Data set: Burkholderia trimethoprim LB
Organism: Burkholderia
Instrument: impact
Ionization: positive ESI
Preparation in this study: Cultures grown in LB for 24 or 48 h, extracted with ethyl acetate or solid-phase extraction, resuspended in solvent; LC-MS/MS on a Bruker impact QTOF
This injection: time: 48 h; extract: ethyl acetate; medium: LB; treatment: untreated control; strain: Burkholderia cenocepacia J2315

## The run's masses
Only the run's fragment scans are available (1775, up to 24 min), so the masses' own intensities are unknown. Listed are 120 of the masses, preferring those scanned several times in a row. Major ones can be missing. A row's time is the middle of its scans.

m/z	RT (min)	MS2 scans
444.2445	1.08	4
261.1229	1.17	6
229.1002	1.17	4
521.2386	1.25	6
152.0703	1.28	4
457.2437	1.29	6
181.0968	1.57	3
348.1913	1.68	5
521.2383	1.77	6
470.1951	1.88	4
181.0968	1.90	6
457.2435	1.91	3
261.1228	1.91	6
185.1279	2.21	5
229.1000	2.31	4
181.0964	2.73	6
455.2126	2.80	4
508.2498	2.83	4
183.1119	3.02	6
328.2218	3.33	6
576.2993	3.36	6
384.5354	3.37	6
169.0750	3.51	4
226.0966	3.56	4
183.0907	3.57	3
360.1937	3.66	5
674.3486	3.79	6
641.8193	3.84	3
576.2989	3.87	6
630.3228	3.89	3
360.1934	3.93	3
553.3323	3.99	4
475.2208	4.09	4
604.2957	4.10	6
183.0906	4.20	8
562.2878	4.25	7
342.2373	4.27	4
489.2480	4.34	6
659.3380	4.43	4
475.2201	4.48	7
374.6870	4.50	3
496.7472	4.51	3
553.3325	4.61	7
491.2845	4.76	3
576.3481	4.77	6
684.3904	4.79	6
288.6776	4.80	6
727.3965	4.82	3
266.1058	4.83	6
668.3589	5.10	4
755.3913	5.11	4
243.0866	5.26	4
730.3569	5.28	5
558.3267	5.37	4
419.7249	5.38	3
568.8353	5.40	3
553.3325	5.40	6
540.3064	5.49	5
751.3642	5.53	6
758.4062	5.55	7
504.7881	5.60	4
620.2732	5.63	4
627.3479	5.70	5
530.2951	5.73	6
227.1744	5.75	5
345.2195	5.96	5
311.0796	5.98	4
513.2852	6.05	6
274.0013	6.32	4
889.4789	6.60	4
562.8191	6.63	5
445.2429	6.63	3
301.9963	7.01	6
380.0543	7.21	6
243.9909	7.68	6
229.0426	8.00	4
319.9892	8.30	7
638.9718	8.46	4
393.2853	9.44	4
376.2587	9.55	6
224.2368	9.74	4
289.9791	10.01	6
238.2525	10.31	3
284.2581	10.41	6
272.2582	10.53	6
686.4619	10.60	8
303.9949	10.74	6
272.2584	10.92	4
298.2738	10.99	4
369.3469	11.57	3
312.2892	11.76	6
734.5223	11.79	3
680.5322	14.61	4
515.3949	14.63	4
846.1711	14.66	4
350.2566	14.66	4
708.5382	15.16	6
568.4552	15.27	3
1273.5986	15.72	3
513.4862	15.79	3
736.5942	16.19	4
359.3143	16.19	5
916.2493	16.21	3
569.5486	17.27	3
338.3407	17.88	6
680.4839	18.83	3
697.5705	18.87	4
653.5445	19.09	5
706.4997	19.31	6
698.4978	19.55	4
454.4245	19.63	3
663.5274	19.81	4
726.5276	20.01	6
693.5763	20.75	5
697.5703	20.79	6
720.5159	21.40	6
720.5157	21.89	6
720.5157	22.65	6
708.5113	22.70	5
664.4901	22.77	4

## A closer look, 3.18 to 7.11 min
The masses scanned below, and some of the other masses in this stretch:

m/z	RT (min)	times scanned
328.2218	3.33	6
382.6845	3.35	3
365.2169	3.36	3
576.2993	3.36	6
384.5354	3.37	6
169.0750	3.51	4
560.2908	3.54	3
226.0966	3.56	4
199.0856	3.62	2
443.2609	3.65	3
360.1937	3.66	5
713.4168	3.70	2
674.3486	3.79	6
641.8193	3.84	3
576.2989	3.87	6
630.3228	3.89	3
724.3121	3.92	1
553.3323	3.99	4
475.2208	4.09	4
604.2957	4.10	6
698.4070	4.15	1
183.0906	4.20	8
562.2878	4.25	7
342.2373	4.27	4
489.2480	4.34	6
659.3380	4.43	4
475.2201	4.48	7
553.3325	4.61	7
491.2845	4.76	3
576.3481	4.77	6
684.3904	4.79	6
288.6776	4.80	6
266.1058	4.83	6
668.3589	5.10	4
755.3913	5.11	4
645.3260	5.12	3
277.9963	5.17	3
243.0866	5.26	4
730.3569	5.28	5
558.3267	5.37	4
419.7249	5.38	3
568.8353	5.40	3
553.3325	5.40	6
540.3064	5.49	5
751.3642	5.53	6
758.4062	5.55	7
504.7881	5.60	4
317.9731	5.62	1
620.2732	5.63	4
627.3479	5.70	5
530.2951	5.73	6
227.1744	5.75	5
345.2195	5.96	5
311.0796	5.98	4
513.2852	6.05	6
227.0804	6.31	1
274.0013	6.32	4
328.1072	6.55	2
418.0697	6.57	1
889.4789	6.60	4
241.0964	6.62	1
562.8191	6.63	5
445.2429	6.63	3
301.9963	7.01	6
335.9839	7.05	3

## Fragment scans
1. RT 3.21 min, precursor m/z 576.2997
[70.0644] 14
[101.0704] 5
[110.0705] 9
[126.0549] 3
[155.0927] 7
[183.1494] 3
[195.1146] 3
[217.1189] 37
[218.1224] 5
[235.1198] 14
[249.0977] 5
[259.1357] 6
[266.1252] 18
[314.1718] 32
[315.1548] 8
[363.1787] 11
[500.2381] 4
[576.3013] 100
By mass alone: 126.0549 C6H8NO2+, 110.0705 C5H8N3+, 101.0704 C4H9N2O+, 70.0644 C4H8N+. Commonly read as 110.0705 (histidine immonium), 70.0644 (proline immonium), though other structures fit. Formula: undetermined. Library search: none.

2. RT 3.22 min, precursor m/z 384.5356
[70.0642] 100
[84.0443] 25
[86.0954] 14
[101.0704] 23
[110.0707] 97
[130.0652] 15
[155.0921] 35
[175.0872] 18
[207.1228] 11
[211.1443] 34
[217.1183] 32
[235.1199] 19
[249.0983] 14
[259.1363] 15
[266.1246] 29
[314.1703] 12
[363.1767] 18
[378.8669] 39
By mass alone: 130.0652 C9H8N+, 101.0704 C4H9N2O+, 86.0954 C5H12N+, 84.0443 C4H6NO+, 70.0642 C4H8N+. Commonly read as 130.0652 (indole methylene), 84.0443 (glutamate or glutamine fragment), 70.0642 (proline immonium), though other structures fit. Formula: undetermined. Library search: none.

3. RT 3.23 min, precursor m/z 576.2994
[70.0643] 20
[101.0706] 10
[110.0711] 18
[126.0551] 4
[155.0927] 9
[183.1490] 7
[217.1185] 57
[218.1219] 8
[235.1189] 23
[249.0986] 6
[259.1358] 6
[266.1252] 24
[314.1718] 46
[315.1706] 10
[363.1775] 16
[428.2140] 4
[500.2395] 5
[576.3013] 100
By mass alone: 126.0551 C6H8NO2+, 101.0706 C4H9N2O+, 70.0643 C4H8N+. Commonly read as 70.0643 (proline immonium), though other structures fit. Formula: undetermined. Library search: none.

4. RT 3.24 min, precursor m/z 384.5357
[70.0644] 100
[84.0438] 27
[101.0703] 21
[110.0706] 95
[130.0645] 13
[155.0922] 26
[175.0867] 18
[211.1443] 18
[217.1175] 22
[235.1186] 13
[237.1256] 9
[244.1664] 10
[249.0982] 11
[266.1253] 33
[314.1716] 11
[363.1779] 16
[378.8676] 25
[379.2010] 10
By mass alone: 130.0645 C9H8N+, 110.0706 C5H8N3+, 101.0703 C4H9N2O+, 84.0438 C4H6NO+, 70.0644 C4H8N+. Commonly read as 110.0706 (histidine immonium), 84.0438 (glutamate or glutamine fragment), 70.0644 (proline immonium), though other structures fit. Formula: undetermined. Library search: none.

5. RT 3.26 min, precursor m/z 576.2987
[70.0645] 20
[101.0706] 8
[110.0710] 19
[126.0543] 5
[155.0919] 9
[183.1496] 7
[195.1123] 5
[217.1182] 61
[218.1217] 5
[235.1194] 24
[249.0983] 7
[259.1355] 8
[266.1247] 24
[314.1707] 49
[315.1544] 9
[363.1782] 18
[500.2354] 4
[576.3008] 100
Tentative composition C23H42N7O10+. The call may need more than this one scan. (p = 0.66).
Peak formulas, by exact mass: 70.0645 = C4H8N+; 101.0706 = C4H9N2O+; 110.0710 = C5H8N3+; 126.0543 = C6H8NO2+; 155.0919 = C6H11N4O+; 183.1496 = C10H19N2O+; 195.1123 = C10H15N2O2+; 249.0983 = C11H13N4O3+; 266.1247 = C11H16N5O3+; 500.2354 = C21H34N5O9+ (C2H8N2O lost); 576.3008 = precursor

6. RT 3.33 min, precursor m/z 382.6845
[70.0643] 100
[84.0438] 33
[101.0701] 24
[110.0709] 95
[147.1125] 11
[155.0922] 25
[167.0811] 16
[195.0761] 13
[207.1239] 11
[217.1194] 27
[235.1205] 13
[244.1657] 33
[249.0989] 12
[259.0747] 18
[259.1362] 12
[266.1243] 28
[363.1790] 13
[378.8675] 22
By mass alone: 101.0701 C4H9N2O+, 84.0438 C4H6NO+, 70.0643 C4H8N+. Commonly read as 84.0438 (glutamate or glutamine fragment), 70.0643 (proline immonium), though other structures fit. Formula: undetermined. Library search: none.

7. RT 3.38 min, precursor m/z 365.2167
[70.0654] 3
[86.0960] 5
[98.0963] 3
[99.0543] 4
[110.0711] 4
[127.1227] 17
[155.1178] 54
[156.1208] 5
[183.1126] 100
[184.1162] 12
Composition C18H29N4O4+; not identified further. (p = 0.96). Likely class: Carboxylic acids and derivatives.
Peak formulas, by exact mass: 86.0960 = C5H12N+; 127.1227 = C7H15N2+; 155.1178 = C8H15N2O+; 183.1126 = C9H15N2O2+

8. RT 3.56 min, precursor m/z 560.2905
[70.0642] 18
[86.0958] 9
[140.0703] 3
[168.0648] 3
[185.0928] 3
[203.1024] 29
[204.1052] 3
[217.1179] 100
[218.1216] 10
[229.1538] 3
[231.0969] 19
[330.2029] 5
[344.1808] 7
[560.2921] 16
Ion C24H42N5O10+, likely [M+H]+ of C24H41N5O10; structure open. (p = 0.98). Likely class: Polypeptides.
Possible structures for C24H41N5O10 [M+H]+ (probability): CCC(C)C(NC(=O)C(CCC(=O)O)NC(=O)C(N)C(C)O)C(=O)N1CCCC1C(=O)NC(C(=O)O)C(C)O (in silico) 0.12; CC(C)CC(NC(=O)C(CCC(=O)O)NC(=O)C(N)C(C)O)C(=O)N1CCCC1C(=O)NC(C(=O)O)C(C)O (in silico) 0.07; something else 0.81
Peak formulas, by exact mass: 70.0642 = C4H8N+; 86.0958 = C5H12N+; 203.1024 = C8H15N2O4+; 217.1179 = C9H17N2O4+; 231.0969 = C9H15N2O5+; 344.1808 = C15H26N3O6+; 560.2921 = precursor

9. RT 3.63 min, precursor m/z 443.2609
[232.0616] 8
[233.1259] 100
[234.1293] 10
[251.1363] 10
Composition C22H36N4NaO4+; not identified further. (p = 0.97).
Peak formulas, by exact mass: 233.1259 = C11H18N2NaO2+; 251.1363 = C11H20N2NaO3+

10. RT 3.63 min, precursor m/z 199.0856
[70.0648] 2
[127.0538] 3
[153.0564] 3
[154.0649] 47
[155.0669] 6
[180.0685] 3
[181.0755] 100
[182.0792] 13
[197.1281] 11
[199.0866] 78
Ion C12H11N2O+, likely [M+H]+ of C12H10N2O; structure open. (p = 1.00).
Possible structures for C12H10N2O [M+H]+ (probability): OCc1nccc2c1[nH]c1ccccc12 0.17; 9H-pyrido[3,4-b]indol-3-ylmethanol, OCc1cc2c(cn1)[nH]c1ccccc12 0.06; something else 0.77
Peak formulas, by exact mass: 154.0649 = C11H8N+ (CH3NO lost); 181.0755 = C12H9N2+ (H2O lost); 199.0866 = precursor

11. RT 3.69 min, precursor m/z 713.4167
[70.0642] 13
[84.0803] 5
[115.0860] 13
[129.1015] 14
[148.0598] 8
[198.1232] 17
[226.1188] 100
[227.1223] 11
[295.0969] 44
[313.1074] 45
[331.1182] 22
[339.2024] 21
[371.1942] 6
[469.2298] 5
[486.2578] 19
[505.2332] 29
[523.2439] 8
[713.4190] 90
Ion C32H57N8O10+, likely [M+H]+ of C32H56N8O10; structure open. (p = 0.99). Likely class: Carboxylic acids and derivatives.
Peak formulas, by exact mass: 70.0642 = C4H8N+; 84.0803 = C5H10N+; 115.0860 = C5H11N2O+; 129.1015 = C6H13N2O+; 148.0598 = C5H10NO4+; 198.1232 = C9H16N3O2+; 226.1188 = C10H16N3O3+; 469.2298 = C21H33N4O8+; 505.2332 = C18H33N8O9+; 523.2439 = C18H35N8O10+; 713.4190 = precursor

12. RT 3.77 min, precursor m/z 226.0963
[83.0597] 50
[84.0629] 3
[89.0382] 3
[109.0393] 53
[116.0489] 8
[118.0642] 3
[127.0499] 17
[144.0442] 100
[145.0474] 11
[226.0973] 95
Ion C13H12N3O+, likely [M+H]+ of C13H11N3O; structure open. (p = 1.00). Likely class: Indoles and derivatives.
Possible structures for C13H11N3O [M+H]+ (probability): 1H-indol-3-yl-(1-methylimidazol-2-yl)methanone, Cn1ccnc1C(=O)c1c[nH]c2ccccc12 0.10; something else 0.90
Peak formulas, by exact mass: 83.0597 = C4H7N2+; 109.0393 = C5H5N2O+; 116.0489 = C8H6N+; 144.0442 = C9H6NO+ (C4H6N2 lost); 226.0973 = precursor

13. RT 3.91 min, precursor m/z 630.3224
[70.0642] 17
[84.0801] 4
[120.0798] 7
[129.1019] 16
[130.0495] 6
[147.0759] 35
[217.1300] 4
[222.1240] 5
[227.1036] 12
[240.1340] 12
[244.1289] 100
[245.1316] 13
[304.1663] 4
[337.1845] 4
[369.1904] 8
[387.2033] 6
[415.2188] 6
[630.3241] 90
Ion C30H44N7O8+, likely [M+H]+ of C30H43N7O8; structure open. (p = 0.98). Likely class: Polypeptides.
Possible structures for C30H43N7O8 [M+H]+ (probability): NCCCCC(NC(=O)C1CCC(=O)N1)C(=O)NC(Cc1ccccc1)C(=O)N1CCCC1C(=O)NC(CCC(N)=O)C(=O)O (in silico) 0.23; something else 0.77
Peak formulas, by exact mass: 70.0642 = C4H8N+; 120.0798 = C8H10N+; 129.1019 = C6H13N2O+; 130.0495 = C5H8NO3+; 147.0759 = C5H11N2O3+; 227.1036 = C11H11N6+; 240.1340 = C11H18N3O3+; 630.3241 = precursor

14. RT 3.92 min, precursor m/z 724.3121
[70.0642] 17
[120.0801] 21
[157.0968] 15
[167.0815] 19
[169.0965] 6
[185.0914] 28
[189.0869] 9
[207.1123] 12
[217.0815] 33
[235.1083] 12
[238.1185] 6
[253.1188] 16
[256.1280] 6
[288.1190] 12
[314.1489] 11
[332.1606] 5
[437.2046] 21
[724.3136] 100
Ion C31H46N7O13+, likely [M+H]+ of C31H45N7O13; structure open. (p = 0.92). Likely class: Polypeptides.
Possible structures for C31H45N7O13 [M+H]+ (probability): CC(NC(=O)C(CC(=O)O)NC(=O)C(N)C(C)O)C(=O)N1CCCC1C(=O)NC(CO)C(=O)NC(Cc1ccccc1)C(=O)NC(CO)C(=O)O (in silico) 0.20; something else 0.80
Peak formulas, by exact mass: 70.0642 = C4H8N+; 120.0801 = C8H10N+; 157.0968 = C7H13N2O2+; 167.0815 = C8H11N2O2+; 169.0965 = C8H13N2O2+; 185.0914 = C8H13N2O3+; 207.1123 = C11H15N2O2+; 235.1083 = C12H15N2O3+; 238.1185 = C11H16N3O3+; 314.1489 = C17H20N3O3+; 724.3136 = precursor

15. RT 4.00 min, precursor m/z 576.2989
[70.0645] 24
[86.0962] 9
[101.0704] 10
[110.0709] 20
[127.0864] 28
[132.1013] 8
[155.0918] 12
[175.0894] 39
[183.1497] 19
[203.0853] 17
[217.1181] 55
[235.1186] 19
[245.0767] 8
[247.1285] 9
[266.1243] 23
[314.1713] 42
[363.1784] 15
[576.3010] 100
By mass alone: 155.0918 C6H11N4O+, 101.0704 C4H9N2O+, 86.0962 C5H12N+, 70.0645 C4H8N+. Commonly read as 86.0962 (leucine or isoleucine immonium), 70.0645 (proline immonium), though other structures fit. Formula: undetermined. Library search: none.

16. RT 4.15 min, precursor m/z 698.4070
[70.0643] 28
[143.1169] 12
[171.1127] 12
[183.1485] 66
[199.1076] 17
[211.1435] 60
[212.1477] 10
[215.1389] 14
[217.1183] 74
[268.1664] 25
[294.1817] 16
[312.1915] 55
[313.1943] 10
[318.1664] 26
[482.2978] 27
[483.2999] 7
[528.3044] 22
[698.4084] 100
Ion C32H56N7O10+, likely [M+H]+ of C32H55N7O10; structure open. (p = 0.97). Likely class: Polypeptides.
Peak formulas, by exact mass: 70.0643 = C4H8N+; 143.1169 = C7H15N2O+; 171.1127 = C8H15N2O2+; 183.1485 = C10H19N2O+; 199.1076 = C9H15N2O3+; 211.1435 = C11H19N2O2+; 215.1389 = C10H19N2O3+; 482.2978 = C23H40N5O6+; 698.4084 = precursor

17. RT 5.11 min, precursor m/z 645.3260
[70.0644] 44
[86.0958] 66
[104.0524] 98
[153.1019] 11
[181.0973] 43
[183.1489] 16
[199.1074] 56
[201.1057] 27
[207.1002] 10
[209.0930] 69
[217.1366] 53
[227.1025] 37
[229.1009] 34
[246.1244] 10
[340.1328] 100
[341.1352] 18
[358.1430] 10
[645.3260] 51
Ion C28H49N6O9S+, likely [M+H]+ of C28H48N6O9S; structure open. (p = 0.91). Likely class: Polypeptides.
Peak formulas, by exact mass: 70.0644 = C4H8N+; 86.0958 = C5H12N+; 104.0524 = C4H10NS+; 153.1019 = C8H13N2O+; 181.0973 = C9H13N2O2+; 183.1489 = C10H19N2O+; 199.1074 = C9H15N2O3+; 201.1057 = C9H17N2OS+; 217.1366 = C10H21N2OS+; 358.1430 = C15H24N3O5S+; 645.3260 = precursor

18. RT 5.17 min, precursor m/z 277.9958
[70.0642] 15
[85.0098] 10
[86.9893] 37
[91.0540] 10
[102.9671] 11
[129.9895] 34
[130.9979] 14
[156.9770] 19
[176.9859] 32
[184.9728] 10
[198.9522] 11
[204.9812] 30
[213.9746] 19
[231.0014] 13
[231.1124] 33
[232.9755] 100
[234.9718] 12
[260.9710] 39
Ion C9H12NO3S3+, likely [M+H]+ of C9H11NO3S3; structure open. (p = 0.87).
Peak formulas, by exact mass: 70.0642 = C4H8N+; 85.0098 = C4H5S+; 86.9893 = C3H3OS+; 91.0540 = C7H7+; 102.9671 = C3H3S2+; 130.9979 = C5H7S2+; 156.9770 = C6H5OS2+; 176.9859 = C6H9S3+; 184.9728 = C7H5O2S2+ (C2H7NOS lost); 204.9812 = C7H9OS3+ (C2H3NO2 lost); 213.9746 = C8H6O3S2+•; 231.0014 = C8H9NO3S2+•; 232.9755 = C8H9O2S3+ (CH3NO lost); 260.9710 = C9H9O3S3+ (NH3 lost)

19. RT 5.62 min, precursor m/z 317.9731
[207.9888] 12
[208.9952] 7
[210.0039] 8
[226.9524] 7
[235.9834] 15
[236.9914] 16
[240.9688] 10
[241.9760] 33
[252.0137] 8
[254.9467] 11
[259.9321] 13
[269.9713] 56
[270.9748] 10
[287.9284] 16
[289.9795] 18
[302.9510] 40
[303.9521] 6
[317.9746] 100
Likely inorganic or metal-containing ion. (p = 0.80)

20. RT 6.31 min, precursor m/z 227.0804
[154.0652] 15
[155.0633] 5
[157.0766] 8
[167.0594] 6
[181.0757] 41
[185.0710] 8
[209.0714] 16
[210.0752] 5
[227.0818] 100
Ion C13H11N2O2+, likely [M+H]+ of C13H10N2O2; structure open. (p = 0.99).
Possible structures for C13H10N2O2 [M+H]+ (probability): Sphecoline G, CC(=O)c1nc(O)cc2c1[nH]c1ccccc12 0.46; 4-methyl-1,10-dihydro-1,10-phenanthroline-2,9-dione, Cc1cc(=O)[nH]c2c1ccc1ccc(=O)[nH]c12 0.07; C=C(O)c1c[nH]c2c(=O)[nH]c3ccccc3c12 0.03; CC(=O)c1cc(=O)[nH]c2[nH]c3ccccc3c12 (in silico) 0.03; something else 0.41
Peak formulas, by exact mass: 154.0652 = C11H8N+ (C2H3NO2 lost); 167.0594 = C11H7N2+ (C2H4O2 lost); 181.0757 = C12H9N2+ (CH2O2 lost); 185.0710 = C11H9N2O+ (C2H2O lost); 209.0714 = C13H9N2O+ (H2O lost); 227.0818 = precursor

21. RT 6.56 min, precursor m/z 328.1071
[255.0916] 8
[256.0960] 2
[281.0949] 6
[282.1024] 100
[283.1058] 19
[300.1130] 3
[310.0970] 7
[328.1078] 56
Ion C20H14N3O2+, likely [M+H]+ of C20H13N3O2; structure open. (p = 0.97).
Possible structures for C20H13N3O2 [M+H]+ (probability): 1-(1H-indol-3-yl)-9H-pyrido[3,4-b]indole-3-carboxylic acid, O=C(O)c1cc2c([nH]c3ccccc32)c(-c2c[nH]c3ccccc23)n1 0.27; Bisindolylmaleimide, O=C1N=C(O)C(c2c[nH]c3ccccc23)=C1c1c[nH]c2ccccc12 0.07; 5,8-diphenylpyrido[3,4-d]pyridazine-7-carboxylic acid, O=C(O)c1nc(-c2ccccc2)c2cnncc2c1-c1ccccc1 0.05; O=C1NC(O)c2c1c1c3ccccc3[nH]c1c1[nH]c3ccccc3c21 0.03; something else 0.58
Peak formulas, by exact mass: 255.0916 = C18H11N2+ (C2H3NO2 lost); 282.1024 = C19H12N3+ (CH2O2 lost); 310.0970 = C20H12N3O+ (H2O lost); 328.1078 = precursor

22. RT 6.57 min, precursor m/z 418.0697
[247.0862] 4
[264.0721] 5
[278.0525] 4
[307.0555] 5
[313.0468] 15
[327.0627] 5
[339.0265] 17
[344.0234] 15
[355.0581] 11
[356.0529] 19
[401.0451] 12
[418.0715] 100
Precursor loses NH3 to 401.0451. Formula candidates: C18H16N3O7S+, score 0.68; C15H17FN3O8S+, score 0.12; C15H20N3O7S2+, score 0.12. Under C18H16N3O7S+: fragment formulas: 401.0451 C18H13N2O7S+, 344.0234 C16H10NO6S+, 339.0265 C13H11N2O7S+, 313.0468 C12H13N2O6S+, 307.0555 C13H11N2O7+, 247.0862 C16H11N2O+. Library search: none.

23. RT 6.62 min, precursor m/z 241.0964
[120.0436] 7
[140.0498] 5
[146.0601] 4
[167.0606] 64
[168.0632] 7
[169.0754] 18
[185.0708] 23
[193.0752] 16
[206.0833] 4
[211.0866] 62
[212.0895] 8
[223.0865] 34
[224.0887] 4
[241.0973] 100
Ion C14H13N2O2+, likely [M+H]+ of C14H12N2O2; structure open. (p = 1.00).
Possible structures for C14H12N2O2 [M+H]+ (probability): 3-hydroxy-1-(9H-pyrido[3,4-b]indol-1-yl)propan-1-one, O=C(CCO)c1nccc2c1[nH]c1ccccc12 (in silico) 0.19; something else 0.81
Peak formulas, by exact mass: 120.0436 = C7H6NO+; 140.0498 = C10H6N+; 146.0601 = C9H8NO+ (C5H5NO lost); 167.0606 = C11H7N2+ (C3H6O2 lost); 169.0754 = C11H9N2+ (C3H4O2 lost); 185.0708 = C11H9N2O+ (C3H4O lost); 193.0752 = C13H9N2+ (CH4O2 lost); 211.0866 = C13H11N2O+ (CH2O lost); 223.0865 = C14H11N2O+ (H2O lost); 241.0973 = precursor

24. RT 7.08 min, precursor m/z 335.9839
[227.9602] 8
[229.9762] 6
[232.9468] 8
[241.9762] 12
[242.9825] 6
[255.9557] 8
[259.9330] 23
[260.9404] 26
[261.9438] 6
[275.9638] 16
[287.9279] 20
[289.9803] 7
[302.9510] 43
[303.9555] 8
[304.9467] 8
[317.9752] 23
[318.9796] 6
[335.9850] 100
Likely inorganic or metal-containing ion. (p = 0.80)

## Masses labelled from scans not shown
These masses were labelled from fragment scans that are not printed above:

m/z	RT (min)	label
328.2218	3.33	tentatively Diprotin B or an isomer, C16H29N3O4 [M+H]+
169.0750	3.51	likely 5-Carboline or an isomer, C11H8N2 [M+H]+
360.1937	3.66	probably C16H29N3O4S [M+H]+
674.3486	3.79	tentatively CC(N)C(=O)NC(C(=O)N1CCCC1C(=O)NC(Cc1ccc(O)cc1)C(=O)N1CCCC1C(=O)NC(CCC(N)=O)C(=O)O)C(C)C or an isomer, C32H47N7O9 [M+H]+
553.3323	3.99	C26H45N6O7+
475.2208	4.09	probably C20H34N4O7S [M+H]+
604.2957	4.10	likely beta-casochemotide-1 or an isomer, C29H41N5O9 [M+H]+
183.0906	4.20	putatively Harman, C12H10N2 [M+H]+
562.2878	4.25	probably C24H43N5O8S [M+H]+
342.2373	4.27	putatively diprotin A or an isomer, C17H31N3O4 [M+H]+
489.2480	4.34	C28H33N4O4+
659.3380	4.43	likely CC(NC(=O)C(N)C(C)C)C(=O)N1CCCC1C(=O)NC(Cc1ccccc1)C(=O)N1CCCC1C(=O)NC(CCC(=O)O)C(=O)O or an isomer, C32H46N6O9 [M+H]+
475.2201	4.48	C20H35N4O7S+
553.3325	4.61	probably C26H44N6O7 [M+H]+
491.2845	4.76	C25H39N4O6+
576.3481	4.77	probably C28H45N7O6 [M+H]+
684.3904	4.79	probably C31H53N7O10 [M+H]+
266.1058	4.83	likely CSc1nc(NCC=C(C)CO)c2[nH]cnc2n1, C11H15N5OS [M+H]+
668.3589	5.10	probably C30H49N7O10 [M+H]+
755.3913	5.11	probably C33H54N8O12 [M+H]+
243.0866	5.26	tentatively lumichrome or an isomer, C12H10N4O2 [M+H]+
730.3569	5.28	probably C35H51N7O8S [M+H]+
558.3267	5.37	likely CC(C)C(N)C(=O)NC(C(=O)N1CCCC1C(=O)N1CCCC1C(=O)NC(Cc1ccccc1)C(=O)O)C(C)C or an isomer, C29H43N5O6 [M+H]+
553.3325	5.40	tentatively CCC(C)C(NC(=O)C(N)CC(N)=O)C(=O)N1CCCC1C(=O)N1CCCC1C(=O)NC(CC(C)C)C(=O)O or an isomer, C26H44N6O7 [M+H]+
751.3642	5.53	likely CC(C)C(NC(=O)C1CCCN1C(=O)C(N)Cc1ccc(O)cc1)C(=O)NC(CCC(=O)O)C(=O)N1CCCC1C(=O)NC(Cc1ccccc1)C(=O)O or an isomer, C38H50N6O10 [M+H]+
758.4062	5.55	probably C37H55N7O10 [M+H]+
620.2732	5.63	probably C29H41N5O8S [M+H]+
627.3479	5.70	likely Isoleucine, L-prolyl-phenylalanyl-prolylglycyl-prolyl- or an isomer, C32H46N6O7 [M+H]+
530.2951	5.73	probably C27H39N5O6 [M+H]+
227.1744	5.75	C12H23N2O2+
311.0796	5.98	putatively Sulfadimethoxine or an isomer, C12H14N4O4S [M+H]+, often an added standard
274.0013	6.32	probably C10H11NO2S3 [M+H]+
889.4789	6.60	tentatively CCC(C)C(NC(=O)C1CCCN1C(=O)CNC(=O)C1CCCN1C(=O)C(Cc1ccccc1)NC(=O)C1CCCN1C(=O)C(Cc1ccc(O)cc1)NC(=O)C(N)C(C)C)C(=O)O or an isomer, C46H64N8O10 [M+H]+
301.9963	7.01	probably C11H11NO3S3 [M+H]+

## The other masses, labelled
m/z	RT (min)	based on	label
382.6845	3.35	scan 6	no label
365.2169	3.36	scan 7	C18H29N4O4+
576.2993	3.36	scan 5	tentatively C23H42N7O10+
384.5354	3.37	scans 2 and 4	no label
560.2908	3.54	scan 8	probably C24H41N5O10 [M+H]+
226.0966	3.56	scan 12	probably C13H11N3O [M+H]+
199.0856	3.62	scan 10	probably C12H10N2O [M+H]+
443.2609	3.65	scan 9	C22H36N4NaO4+
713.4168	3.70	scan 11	probably C32H56N8O10 [M+H]+
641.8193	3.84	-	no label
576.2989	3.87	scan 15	no label
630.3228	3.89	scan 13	probably C30H43N7O8 [M+H]+
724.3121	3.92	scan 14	probably C31H45N7O13 [M+H]+
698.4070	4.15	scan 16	probably C32H55N7O10 [M+H]+
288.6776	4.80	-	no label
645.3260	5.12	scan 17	probably C28H48N6O9S [M+H]+
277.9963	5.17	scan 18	probably C9H11NO3S3 [M+H]+
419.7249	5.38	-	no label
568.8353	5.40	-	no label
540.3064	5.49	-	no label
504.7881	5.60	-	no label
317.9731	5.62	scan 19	probably an inorganic or metal-containing ion
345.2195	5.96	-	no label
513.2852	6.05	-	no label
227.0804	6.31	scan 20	probably C13H10N2O2 [M+H]+
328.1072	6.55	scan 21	probably C20H13N3O2 [M+H]+
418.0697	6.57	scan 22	no label
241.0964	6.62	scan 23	probably C14H12N2O2 [M+H]+
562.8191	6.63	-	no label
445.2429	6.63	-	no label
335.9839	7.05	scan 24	probably an inorganic or metal-containing ion